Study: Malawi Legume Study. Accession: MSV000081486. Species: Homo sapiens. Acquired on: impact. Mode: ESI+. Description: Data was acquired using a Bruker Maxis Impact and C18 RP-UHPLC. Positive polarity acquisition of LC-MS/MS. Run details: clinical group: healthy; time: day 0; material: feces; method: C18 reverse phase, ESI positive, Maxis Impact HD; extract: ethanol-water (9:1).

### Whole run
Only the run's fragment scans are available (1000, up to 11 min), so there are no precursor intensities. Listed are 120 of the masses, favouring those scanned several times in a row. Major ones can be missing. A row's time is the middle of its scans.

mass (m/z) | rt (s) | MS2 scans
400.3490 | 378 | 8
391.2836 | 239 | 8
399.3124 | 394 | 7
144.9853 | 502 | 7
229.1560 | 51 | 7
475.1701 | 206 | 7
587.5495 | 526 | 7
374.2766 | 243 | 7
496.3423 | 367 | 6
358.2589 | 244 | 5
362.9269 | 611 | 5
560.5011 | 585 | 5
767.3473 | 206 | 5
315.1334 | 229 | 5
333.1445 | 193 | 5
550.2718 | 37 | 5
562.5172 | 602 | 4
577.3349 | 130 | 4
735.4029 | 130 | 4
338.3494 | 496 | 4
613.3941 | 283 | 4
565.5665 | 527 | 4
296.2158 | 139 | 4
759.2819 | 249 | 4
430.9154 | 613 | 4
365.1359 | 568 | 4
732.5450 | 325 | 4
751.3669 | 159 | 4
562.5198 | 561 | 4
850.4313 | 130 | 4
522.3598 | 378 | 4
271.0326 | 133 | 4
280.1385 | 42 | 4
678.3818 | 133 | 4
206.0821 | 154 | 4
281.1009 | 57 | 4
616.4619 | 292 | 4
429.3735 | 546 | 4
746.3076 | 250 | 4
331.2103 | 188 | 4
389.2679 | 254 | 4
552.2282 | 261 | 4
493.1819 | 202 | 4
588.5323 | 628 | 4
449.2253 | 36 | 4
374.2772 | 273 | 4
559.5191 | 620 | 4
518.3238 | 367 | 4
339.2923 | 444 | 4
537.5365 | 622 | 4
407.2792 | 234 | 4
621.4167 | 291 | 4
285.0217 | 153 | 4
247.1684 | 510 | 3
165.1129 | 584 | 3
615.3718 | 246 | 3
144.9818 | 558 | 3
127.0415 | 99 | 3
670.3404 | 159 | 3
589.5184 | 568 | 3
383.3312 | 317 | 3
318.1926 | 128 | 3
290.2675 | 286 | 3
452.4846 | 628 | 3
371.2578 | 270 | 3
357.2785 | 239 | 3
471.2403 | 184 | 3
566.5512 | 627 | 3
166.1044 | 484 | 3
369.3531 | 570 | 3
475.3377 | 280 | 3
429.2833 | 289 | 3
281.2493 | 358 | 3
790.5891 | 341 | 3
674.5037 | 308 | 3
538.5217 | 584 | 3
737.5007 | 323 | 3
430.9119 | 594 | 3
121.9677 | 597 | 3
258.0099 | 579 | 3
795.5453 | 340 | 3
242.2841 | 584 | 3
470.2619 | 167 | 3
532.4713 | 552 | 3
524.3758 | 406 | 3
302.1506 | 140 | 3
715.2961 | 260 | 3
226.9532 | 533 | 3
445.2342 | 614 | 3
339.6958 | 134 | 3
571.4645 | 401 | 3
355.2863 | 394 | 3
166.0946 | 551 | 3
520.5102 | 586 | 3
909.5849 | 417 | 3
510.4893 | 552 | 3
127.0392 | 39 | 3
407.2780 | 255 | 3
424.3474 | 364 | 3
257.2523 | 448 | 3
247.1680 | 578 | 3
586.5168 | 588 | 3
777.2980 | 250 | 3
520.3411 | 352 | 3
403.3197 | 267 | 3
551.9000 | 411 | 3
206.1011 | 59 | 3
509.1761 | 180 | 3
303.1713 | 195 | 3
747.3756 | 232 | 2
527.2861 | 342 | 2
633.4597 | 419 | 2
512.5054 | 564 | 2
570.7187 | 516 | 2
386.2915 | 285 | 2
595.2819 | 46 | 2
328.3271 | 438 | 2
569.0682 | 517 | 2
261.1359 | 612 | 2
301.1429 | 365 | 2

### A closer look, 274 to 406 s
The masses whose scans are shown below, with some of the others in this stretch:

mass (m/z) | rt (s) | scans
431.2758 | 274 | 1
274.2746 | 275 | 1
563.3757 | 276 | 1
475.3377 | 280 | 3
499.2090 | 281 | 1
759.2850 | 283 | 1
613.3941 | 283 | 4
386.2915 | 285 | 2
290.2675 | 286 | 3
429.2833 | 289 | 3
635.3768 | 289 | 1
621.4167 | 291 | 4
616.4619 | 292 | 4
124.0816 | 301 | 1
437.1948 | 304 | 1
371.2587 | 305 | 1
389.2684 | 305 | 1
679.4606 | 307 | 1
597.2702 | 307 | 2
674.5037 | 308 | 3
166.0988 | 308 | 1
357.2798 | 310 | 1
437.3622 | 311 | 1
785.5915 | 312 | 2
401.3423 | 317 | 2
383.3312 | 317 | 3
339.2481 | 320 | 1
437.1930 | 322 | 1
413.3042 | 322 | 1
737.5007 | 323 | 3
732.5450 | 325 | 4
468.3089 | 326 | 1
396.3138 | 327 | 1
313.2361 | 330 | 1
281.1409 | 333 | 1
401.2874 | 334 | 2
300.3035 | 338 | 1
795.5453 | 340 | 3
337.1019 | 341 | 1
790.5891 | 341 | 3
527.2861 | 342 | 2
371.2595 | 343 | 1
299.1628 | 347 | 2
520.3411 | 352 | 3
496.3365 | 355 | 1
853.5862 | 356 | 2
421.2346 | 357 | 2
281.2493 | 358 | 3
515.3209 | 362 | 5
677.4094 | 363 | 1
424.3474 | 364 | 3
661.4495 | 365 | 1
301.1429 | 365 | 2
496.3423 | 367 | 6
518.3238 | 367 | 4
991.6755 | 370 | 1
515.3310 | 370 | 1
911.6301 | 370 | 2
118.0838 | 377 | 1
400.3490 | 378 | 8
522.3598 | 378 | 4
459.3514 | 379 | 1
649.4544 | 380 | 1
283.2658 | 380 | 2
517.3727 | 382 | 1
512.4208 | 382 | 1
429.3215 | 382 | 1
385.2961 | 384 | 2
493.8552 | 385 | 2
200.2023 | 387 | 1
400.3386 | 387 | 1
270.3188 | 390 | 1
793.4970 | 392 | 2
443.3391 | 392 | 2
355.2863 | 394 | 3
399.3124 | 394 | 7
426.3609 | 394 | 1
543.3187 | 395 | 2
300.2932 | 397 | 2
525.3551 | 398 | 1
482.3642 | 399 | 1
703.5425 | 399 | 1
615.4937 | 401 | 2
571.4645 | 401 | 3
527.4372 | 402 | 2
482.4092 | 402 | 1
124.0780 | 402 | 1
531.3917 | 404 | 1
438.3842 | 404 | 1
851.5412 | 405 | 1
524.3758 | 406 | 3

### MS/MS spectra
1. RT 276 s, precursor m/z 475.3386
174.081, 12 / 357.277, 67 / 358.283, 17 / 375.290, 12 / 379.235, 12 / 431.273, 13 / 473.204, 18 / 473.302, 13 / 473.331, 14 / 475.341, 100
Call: Best ion formula, uncertain: C29H47O5+. A better scan would help confirm this.

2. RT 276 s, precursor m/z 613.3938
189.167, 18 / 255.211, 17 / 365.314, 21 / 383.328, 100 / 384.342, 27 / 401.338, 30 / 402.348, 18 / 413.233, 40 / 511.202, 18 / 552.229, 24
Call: Composition C33H57O10+; not identified further. A better scan would help confirm this.

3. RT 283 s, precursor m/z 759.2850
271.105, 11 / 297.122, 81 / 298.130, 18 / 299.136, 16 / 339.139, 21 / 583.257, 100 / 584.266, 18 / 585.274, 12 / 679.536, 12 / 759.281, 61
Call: Losses from the precursor: C6H8O6 to 583.257. Tentative formulas, best first: C42H44N2NaO10+ 0.16. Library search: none.

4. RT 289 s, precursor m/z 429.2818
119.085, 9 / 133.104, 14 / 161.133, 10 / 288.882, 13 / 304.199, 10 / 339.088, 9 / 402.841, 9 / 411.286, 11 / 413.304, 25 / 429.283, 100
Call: Fragments with one fitting formula: 161.133 C12H17+. No formula scored well. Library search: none.

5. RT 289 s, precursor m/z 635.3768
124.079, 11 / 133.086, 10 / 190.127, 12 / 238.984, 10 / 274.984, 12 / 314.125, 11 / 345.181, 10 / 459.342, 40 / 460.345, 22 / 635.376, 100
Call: Best ion formula, uncertain: C33H56NaO10+. A better scan would help confirm this.

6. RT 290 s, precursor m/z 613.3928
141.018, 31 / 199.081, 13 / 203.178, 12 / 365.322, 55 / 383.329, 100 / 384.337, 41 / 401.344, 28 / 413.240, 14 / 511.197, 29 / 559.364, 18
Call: Best ion formula, uncertain: C33H57O10+. (p = 0.59). Likely class: Steroids and steroid derivatives.
Peak formulas, by exact mass:
141.018 = C6H5O4+
199.081 = C6H15O7+
383.329 = C27H43O+
401.344 = C27H45O2+
413.240 = C18H37O10+
559.364 = C33H51O7+ (loss of 3 H2O)
Ranked candidates for C33H56O10 [M+H]+:
cholestane-3,7,12,25-tetrol-3-glucuronide, CC(CCCC(C)(C)O)C1CCC2C3C(O)CC4CC(OC5OC(C(=O)O)C(O)C(O)C5O)CCC4(C)C3CC(O)C12C 0.26
not listed 0.74

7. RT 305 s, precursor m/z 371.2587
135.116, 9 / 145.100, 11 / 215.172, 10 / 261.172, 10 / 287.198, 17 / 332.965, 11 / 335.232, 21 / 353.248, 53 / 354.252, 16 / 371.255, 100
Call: Losses from the precursor: H2O to 353.248. No formula scored well. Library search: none.

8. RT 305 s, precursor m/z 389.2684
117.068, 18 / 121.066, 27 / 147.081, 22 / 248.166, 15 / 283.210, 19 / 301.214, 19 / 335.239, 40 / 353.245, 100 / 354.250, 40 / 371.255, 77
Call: Best ion formula, uncertain: C24H37O4+.

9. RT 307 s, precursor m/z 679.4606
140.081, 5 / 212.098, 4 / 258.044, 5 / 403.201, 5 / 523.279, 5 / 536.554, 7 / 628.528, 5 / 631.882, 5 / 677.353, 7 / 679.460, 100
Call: Best ion formula, uncertain: C33H68NaO12+. Another ion of the same compound would help confirm this.

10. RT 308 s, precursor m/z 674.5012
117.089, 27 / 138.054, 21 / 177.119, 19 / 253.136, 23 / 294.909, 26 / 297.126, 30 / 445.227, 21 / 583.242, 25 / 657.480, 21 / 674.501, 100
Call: Best ion formula, uncertain: C33H72NO12+. A better scan would help confirm this. Much of the strong signal is not assigned to this ion.

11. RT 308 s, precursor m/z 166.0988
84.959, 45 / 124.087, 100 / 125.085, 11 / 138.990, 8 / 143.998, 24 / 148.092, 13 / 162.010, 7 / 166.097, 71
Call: Ion C8H12N3O+, likely [M+H]+ of C8H11N3O; structure open. A better scan would help confirm this. (p = 0.83).
Peak formulas, by exact mass:
124.087 = C6H10N3+ (loss of C2H2O)
166.097 = precursor

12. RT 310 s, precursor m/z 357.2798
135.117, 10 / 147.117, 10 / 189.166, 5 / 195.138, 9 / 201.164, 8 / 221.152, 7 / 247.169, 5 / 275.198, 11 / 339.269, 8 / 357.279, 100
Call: Best ion formula, uncertain: C24H37O2+. (p = 0.88).
Peak formulas, by exact mass:
135.117 = C10H15+
147.117 = C11H15+
189.166 = C14H21+
195.138 = C12H19O2+
201.164 = C15H21+
221.152 = C14H21O2+
247.169 = C16H23O2+
339.269 = C24H35O+ (loss of H2O)
357.279 = precursor

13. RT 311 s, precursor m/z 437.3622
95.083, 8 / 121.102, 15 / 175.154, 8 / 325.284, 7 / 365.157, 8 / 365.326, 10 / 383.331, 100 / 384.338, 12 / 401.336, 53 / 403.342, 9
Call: Ion C27H49O4+, likely [M+H]+ of C27H48O4; structure open. (p = 0.76).
Peak formulas, by exact mass:
121.102 = C9H13+
383.331 = C27H43O+ (loss of 3 H2O)

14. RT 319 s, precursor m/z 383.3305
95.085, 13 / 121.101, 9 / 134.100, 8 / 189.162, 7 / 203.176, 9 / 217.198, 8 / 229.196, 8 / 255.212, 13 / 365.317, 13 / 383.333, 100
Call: Best ion formula, uncertain: C27H43O+.

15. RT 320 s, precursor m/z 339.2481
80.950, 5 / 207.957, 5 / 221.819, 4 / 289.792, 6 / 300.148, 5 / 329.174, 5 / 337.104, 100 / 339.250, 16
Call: Best ion formula, uncertain: C18H36NaO4+. A better scan would help confirm this. Much of the strong signal is not assigned to this ion.

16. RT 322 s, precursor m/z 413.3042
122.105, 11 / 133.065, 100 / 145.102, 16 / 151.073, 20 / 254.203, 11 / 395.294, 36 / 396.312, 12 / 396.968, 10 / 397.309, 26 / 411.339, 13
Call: Best ion formula, uncertain: C27H41O3+. (p = 0.54).
Peak formulas, by exact mass:
133.065 = C9H9O+
145.102 = C11H13+
395.294 = C27H39O2+ (loss of H2O)

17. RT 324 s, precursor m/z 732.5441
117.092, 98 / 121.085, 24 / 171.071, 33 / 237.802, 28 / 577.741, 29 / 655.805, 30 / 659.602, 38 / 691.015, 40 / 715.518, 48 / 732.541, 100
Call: Losses from the precursor: NH3 to 715.518. Fragments with one fitting formula: 121.085 C5H13O3+. No formula scored well. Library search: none.

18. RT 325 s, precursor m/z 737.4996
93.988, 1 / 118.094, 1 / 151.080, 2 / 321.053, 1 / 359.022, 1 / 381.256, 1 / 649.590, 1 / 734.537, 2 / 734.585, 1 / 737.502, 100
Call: Composition C36H74NaO13+; not identified further. Another ion of the same compound would help confirm this.

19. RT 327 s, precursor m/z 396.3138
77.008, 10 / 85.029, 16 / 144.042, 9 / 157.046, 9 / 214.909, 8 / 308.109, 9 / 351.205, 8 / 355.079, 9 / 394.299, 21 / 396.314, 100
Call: Best ion formula, uncertain: C23H42NO4+. A better scan would help confirm this.

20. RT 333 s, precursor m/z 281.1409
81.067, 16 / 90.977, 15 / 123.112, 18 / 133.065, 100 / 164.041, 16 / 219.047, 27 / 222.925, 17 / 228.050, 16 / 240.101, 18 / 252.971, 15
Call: Composition C15H21O5+; not identified further. A better scan would help confirm this. Much of the strong signal is not assigned to this ion.

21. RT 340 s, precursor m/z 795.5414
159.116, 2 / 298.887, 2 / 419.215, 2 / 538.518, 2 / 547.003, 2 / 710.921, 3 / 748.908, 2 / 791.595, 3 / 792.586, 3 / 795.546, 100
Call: Best ion formula, uncertain: C39H80NaO14+. Another ion of the same compound would help confirm this.

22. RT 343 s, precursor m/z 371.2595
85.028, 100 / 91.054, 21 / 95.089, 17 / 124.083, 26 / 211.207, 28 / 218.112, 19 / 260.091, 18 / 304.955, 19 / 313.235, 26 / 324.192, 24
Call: Best ion formula, uncertain: C24H35O3+. A better scan would help confirm this. Much of the strong signal is not assigned to this ion.

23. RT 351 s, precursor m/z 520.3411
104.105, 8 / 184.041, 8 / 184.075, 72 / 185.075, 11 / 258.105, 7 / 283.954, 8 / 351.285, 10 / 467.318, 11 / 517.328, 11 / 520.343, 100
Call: A weak lead: LPC 18:2, C26H50NO7P, [M+H]+. (p = 0.62).
Peak formulas, by exact mass:
184.041 = C11H6NO2+
520.343 = precursor

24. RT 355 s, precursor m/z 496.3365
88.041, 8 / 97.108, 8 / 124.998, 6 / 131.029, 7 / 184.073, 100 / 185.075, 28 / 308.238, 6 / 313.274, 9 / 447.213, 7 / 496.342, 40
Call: Composition C24H51NO7P+; not identified further. A better scan would help confirm this. (p = 0.96).
Peak formulas, by exact mass:
88.041 = C3H6NO2+
184.073 = C5H15NO4P+
308.238 = C15H35NO3P+
313.274 = C19H37O3+
496.342 = precursor

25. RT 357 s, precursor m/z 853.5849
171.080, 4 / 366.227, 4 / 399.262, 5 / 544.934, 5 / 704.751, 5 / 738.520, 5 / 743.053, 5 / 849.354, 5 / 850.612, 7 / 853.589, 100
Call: Composition C42H86NaO15+; not identified further. Another ion of the same compound would help confirm this.

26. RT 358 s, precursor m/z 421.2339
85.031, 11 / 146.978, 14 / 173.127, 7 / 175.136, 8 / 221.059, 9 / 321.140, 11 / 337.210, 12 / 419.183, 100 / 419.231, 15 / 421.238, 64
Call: Best ion formula, uncertain: C18H39NaO7P+. Much of the strong signal is not assigned to this ion.

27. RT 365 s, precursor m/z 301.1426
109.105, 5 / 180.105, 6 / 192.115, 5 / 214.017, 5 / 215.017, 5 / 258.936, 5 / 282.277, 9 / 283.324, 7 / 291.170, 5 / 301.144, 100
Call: Best ion formula, uncertain: C16H22NaO4+. A better scan would help confirm this.

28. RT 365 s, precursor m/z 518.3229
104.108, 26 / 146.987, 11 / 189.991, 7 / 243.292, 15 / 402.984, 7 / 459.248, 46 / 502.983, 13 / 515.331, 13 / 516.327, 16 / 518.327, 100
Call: A weak lead: LPC 16:0, C24H50NO7P, [M+Na]+.

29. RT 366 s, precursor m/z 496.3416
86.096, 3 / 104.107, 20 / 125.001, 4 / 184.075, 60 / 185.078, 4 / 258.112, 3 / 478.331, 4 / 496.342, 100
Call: Elutes with scan 28, and the two masses fit one molecule, C24H50NO7P, as [M+Na]+ there and [M+H]+ here. Lipid: LPC 16:0 (C24H50NO7P, [M+H]+).
Peak formulas, by exact mass:
86.096 = C5H12N+
104.107 = C5H14NO+
125.001 = C2H6O4P+
478.331 = C24H49NO6P+ (loss of H2O)
496.342 = precursor

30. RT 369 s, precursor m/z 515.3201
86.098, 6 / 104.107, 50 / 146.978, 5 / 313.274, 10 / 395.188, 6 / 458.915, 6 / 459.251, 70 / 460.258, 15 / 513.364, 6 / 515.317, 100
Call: Fragments with one fitting formula: 104.107 C5H14NO+, 86.098 C5H12N+. Often a marker: 104.107 (choline); isomers are possible. No formula scored well. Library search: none.

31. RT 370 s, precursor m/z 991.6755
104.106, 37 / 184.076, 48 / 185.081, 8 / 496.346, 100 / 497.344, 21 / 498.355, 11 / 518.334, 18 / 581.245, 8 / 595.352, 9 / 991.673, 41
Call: Comes out with scan 29, and the two masses fit one molecule, C24H50NO7P, as [M+H]+ there and [2M+H]+ here. The ion is then C48H101N2O14P2+.
Peak formulas, by exact mass:
104.106 = C5H14NO+
184.076 = C12H10NO+
991.673 = precursor

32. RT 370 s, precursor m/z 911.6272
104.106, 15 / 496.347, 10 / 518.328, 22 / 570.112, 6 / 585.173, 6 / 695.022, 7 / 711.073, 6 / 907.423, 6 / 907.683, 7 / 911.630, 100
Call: Best ion formula, uncertain: C45H92NaO16+. Another ion of the same compound would help confirm this.

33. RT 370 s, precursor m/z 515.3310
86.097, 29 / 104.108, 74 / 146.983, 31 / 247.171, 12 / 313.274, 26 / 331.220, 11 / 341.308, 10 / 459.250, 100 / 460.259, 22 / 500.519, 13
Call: Fragments with one fitting formula: 104.108 C5H14NO+, 86.097 C5H12N+. Often a marker: 104.108 (choline), 86.097 (leucine or isoleucine immonium); isomers are possible. No formula scored well. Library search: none.

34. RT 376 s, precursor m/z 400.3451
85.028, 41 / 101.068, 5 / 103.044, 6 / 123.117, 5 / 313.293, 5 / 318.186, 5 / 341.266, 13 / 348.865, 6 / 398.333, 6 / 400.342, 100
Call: Best ion formula, uncertain: C23H46NO4+.

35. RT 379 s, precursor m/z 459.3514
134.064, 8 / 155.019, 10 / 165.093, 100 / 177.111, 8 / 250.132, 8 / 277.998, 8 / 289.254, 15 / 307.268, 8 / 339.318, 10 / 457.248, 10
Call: Best ion formula, uncertain: C29H47O4+. A better scan would help confirm this. (p = 0.82).
Peak formulas, by exact mass:
165.093 = C10H13O2+
289.254 = C20H33O+

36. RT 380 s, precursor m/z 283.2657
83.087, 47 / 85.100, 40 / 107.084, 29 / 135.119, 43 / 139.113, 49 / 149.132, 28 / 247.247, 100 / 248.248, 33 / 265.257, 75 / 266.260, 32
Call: Composition C18H35O2+; not identified further. (p = 1.00).
Peak formulas, by exact mass:
83.087 = C6H11+
85.100 = C6H13+
135.119 = C10H15+
139.113 = C9H15O+
149.132 = C11H17+

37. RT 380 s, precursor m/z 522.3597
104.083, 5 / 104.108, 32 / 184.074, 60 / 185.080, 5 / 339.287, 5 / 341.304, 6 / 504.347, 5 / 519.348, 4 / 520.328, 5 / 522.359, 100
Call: Best ion formula, uncertain: C26H53NO7P+. (p = 0.86).
Peak formulas, by exact mass:
104.108 = C5H14NO+
184.074 = C5H15NO4P+
339.287 = C21H39O3+
341.304 = C21H41O3+
504.347 = C26H51NO6P+ (loss of H2O)
522.359 = precursor

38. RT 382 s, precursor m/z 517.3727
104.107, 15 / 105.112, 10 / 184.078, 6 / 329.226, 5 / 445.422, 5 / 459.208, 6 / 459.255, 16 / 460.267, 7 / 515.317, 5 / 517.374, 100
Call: Best ion formula, uncertain: C26H54NaO8+. Another ion of the same compound would help confirm this.

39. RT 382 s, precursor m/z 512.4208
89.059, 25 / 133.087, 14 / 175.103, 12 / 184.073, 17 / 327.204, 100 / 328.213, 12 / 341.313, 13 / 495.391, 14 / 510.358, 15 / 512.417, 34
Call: Tentatively Dodecylheptaglycol, CCCCCCCCCCCCOCCOCCOCCOCCOCCOCCOCCO or a related isomer (C26H54O8, [M+NH4]+). A better scan would help confirm this. (p = 0.52).
Peak formulas, by exact mass:
89.059 = C4H9O2+
133.087 = C6H13O3+
327.204 = C14H31O8+
495.391 = C26H55O8+ (loss of NH3)
512.417 = precursor

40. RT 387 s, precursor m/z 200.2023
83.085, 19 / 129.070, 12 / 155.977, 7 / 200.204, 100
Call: Best ion formula, uncertain: C12H26NO+. (p = 0.64).
Peak formulas, by exact mass:
83.085 = C6H11+
200.204 = precursor

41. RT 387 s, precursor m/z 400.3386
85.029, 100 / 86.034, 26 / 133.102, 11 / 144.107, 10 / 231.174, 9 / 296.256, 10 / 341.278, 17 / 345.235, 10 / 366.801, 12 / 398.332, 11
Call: Composition C23H46NO4+; not identified further. A better scan would help confirm this. (p = 0.93).
Peak formulas, by exact mass:
85.029 = C4H5O2+
133.102 = C10H13+

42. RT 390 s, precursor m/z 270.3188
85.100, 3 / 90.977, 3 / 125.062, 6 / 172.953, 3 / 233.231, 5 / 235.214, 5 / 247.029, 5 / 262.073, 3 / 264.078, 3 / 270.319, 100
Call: Best ion formula, uncertain: C18H40N+. A better scan would help confirm this.

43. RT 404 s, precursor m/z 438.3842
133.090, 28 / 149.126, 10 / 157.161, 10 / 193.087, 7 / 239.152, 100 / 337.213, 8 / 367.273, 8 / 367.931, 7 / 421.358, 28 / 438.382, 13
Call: Losses from the precursor: NH3 to 421.358. No formula scored well. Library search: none.

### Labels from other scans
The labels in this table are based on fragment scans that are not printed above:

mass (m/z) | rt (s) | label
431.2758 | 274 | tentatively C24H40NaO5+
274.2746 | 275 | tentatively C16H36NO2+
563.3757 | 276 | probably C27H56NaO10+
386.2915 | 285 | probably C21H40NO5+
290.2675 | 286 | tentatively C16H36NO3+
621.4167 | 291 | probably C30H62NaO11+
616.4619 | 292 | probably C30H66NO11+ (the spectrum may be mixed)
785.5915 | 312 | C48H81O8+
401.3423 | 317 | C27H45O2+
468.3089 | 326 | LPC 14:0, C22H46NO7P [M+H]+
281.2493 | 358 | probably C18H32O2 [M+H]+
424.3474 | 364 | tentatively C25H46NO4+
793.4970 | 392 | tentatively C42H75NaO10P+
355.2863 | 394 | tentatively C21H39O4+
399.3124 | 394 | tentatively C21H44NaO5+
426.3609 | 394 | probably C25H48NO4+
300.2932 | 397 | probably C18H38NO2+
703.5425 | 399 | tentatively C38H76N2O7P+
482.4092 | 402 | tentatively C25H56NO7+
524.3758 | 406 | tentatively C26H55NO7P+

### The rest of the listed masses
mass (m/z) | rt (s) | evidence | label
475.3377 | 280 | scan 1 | tentatively C29H47O5+
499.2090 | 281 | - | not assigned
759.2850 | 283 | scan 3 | not assigned
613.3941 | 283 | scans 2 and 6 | probably C33H57O10+
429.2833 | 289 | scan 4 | not assigned
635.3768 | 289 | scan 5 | tentatively C33H56NaO10+
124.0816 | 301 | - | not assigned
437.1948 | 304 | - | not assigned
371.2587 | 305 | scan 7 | not assigned
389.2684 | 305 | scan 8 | tentatively C24H37O4+
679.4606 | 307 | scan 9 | tentatively C33H68NaO12+
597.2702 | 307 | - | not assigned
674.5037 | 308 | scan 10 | tentatively C33H72NO12+ (the spectrum may be mixed)
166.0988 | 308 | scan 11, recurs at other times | probably C8H11N3O [M+H]+ (perhaps background, or a peak's tail)
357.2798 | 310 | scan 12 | tentatively C24H37O2+
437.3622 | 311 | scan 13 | probably C27H48O4 [M+H]+
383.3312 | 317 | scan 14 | tentatively C27H43O+
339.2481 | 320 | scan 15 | tentatively C18H36NaO4+ (the spectrum may be mixed)
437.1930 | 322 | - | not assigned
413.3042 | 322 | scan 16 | tentatively C27H41O3+
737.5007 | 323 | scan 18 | probably C36H74NaO13+
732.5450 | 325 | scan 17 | not assigned
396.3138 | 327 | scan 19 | tentatively C23H42NO4+
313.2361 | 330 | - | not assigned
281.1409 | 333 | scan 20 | probably C15H21O5+ (the spectrum may be mixed)
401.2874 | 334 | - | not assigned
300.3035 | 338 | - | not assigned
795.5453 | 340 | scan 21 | tentatively C39H80NaO14+
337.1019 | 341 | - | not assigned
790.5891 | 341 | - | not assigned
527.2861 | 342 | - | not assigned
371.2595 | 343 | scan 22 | tentatively C24H35O3+ (the spectrum may be mixed)
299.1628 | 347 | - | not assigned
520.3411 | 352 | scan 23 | tentatively LPC 18:2, C26H50NO7P [M+H]+
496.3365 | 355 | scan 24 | probably C24H51NO7P+
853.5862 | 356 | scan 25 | probably C42H86NaO15+
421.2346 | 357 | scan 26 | tentatively C18H39NaO7P+ (the spectrum may be mixed)
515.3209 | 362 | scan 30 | not assigned
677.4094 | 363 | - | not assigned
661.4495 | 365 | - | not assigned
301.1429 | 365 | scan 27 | tentatively C16H22NaO4+
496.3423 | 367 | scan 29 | LPC 16:0, C24H50NO7P [M+H]+
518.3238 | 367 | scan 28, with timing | probably [M+Na]+ of the molecule that gives 496.3423 (LPC 16:0)
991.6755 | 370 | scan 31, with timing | probably [2M+H]+ of the molecule that gives 496.3423 (LPC 16:0)
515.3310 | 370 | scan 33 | not assigned
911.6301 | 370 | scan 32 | tentatively C45H92NaO16+
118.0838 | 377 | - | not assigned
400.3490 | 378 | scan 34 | tentatively C23H46NO4+
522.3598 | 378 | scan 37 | tentatively C26H53NO7P+
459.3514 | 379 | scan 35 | tentatively C29H47O4+
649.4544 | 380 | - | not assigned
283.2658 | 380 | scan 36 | C18H35O2+
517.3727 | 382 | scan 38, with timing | probably [M+Na]+ of the molecule that gives 512.4208 (tentatively Dodecylheptaglycol or an isomer), usually a lab contaminant
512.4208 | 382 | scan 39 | tentatively Dodecylheptaglycol or an isomer, C26H54O8 [M+NH4]+, usually a lab contaminant
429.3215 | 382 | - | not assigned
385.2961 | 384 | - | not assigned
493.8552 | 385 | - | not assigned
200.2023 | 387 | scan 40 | tentatively C12H26NO+
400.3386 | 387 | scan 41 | probably C23H46NO4+
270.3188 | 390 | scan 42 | tentatively C18H40N+
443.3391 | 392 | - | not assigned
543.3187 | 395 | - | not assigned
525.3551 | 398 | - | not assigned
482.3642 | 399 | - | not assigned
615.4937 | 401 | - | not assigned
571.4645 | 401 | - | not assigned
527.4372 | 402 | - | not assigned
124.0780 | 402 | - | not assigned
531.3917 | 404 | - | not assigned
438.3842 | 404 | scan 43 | not assigned
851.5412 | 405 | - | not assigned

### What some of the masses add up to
- At 367 s, 3 masses probably come from one molecule, LPC 16:0 (C24H50NO7P): 496.3423 [M+H]+, 518.3238 [M+Na]+ and 991.6755 [2M+H]+.
- At 382 s, 2 masses probably come from one molecule, tentatively Dodecylheptaglycol or an isomer (C26H54O8), usually a lab contaminant: 512.4208 [M+NH4]+ and 517.3727 [M+Na]+.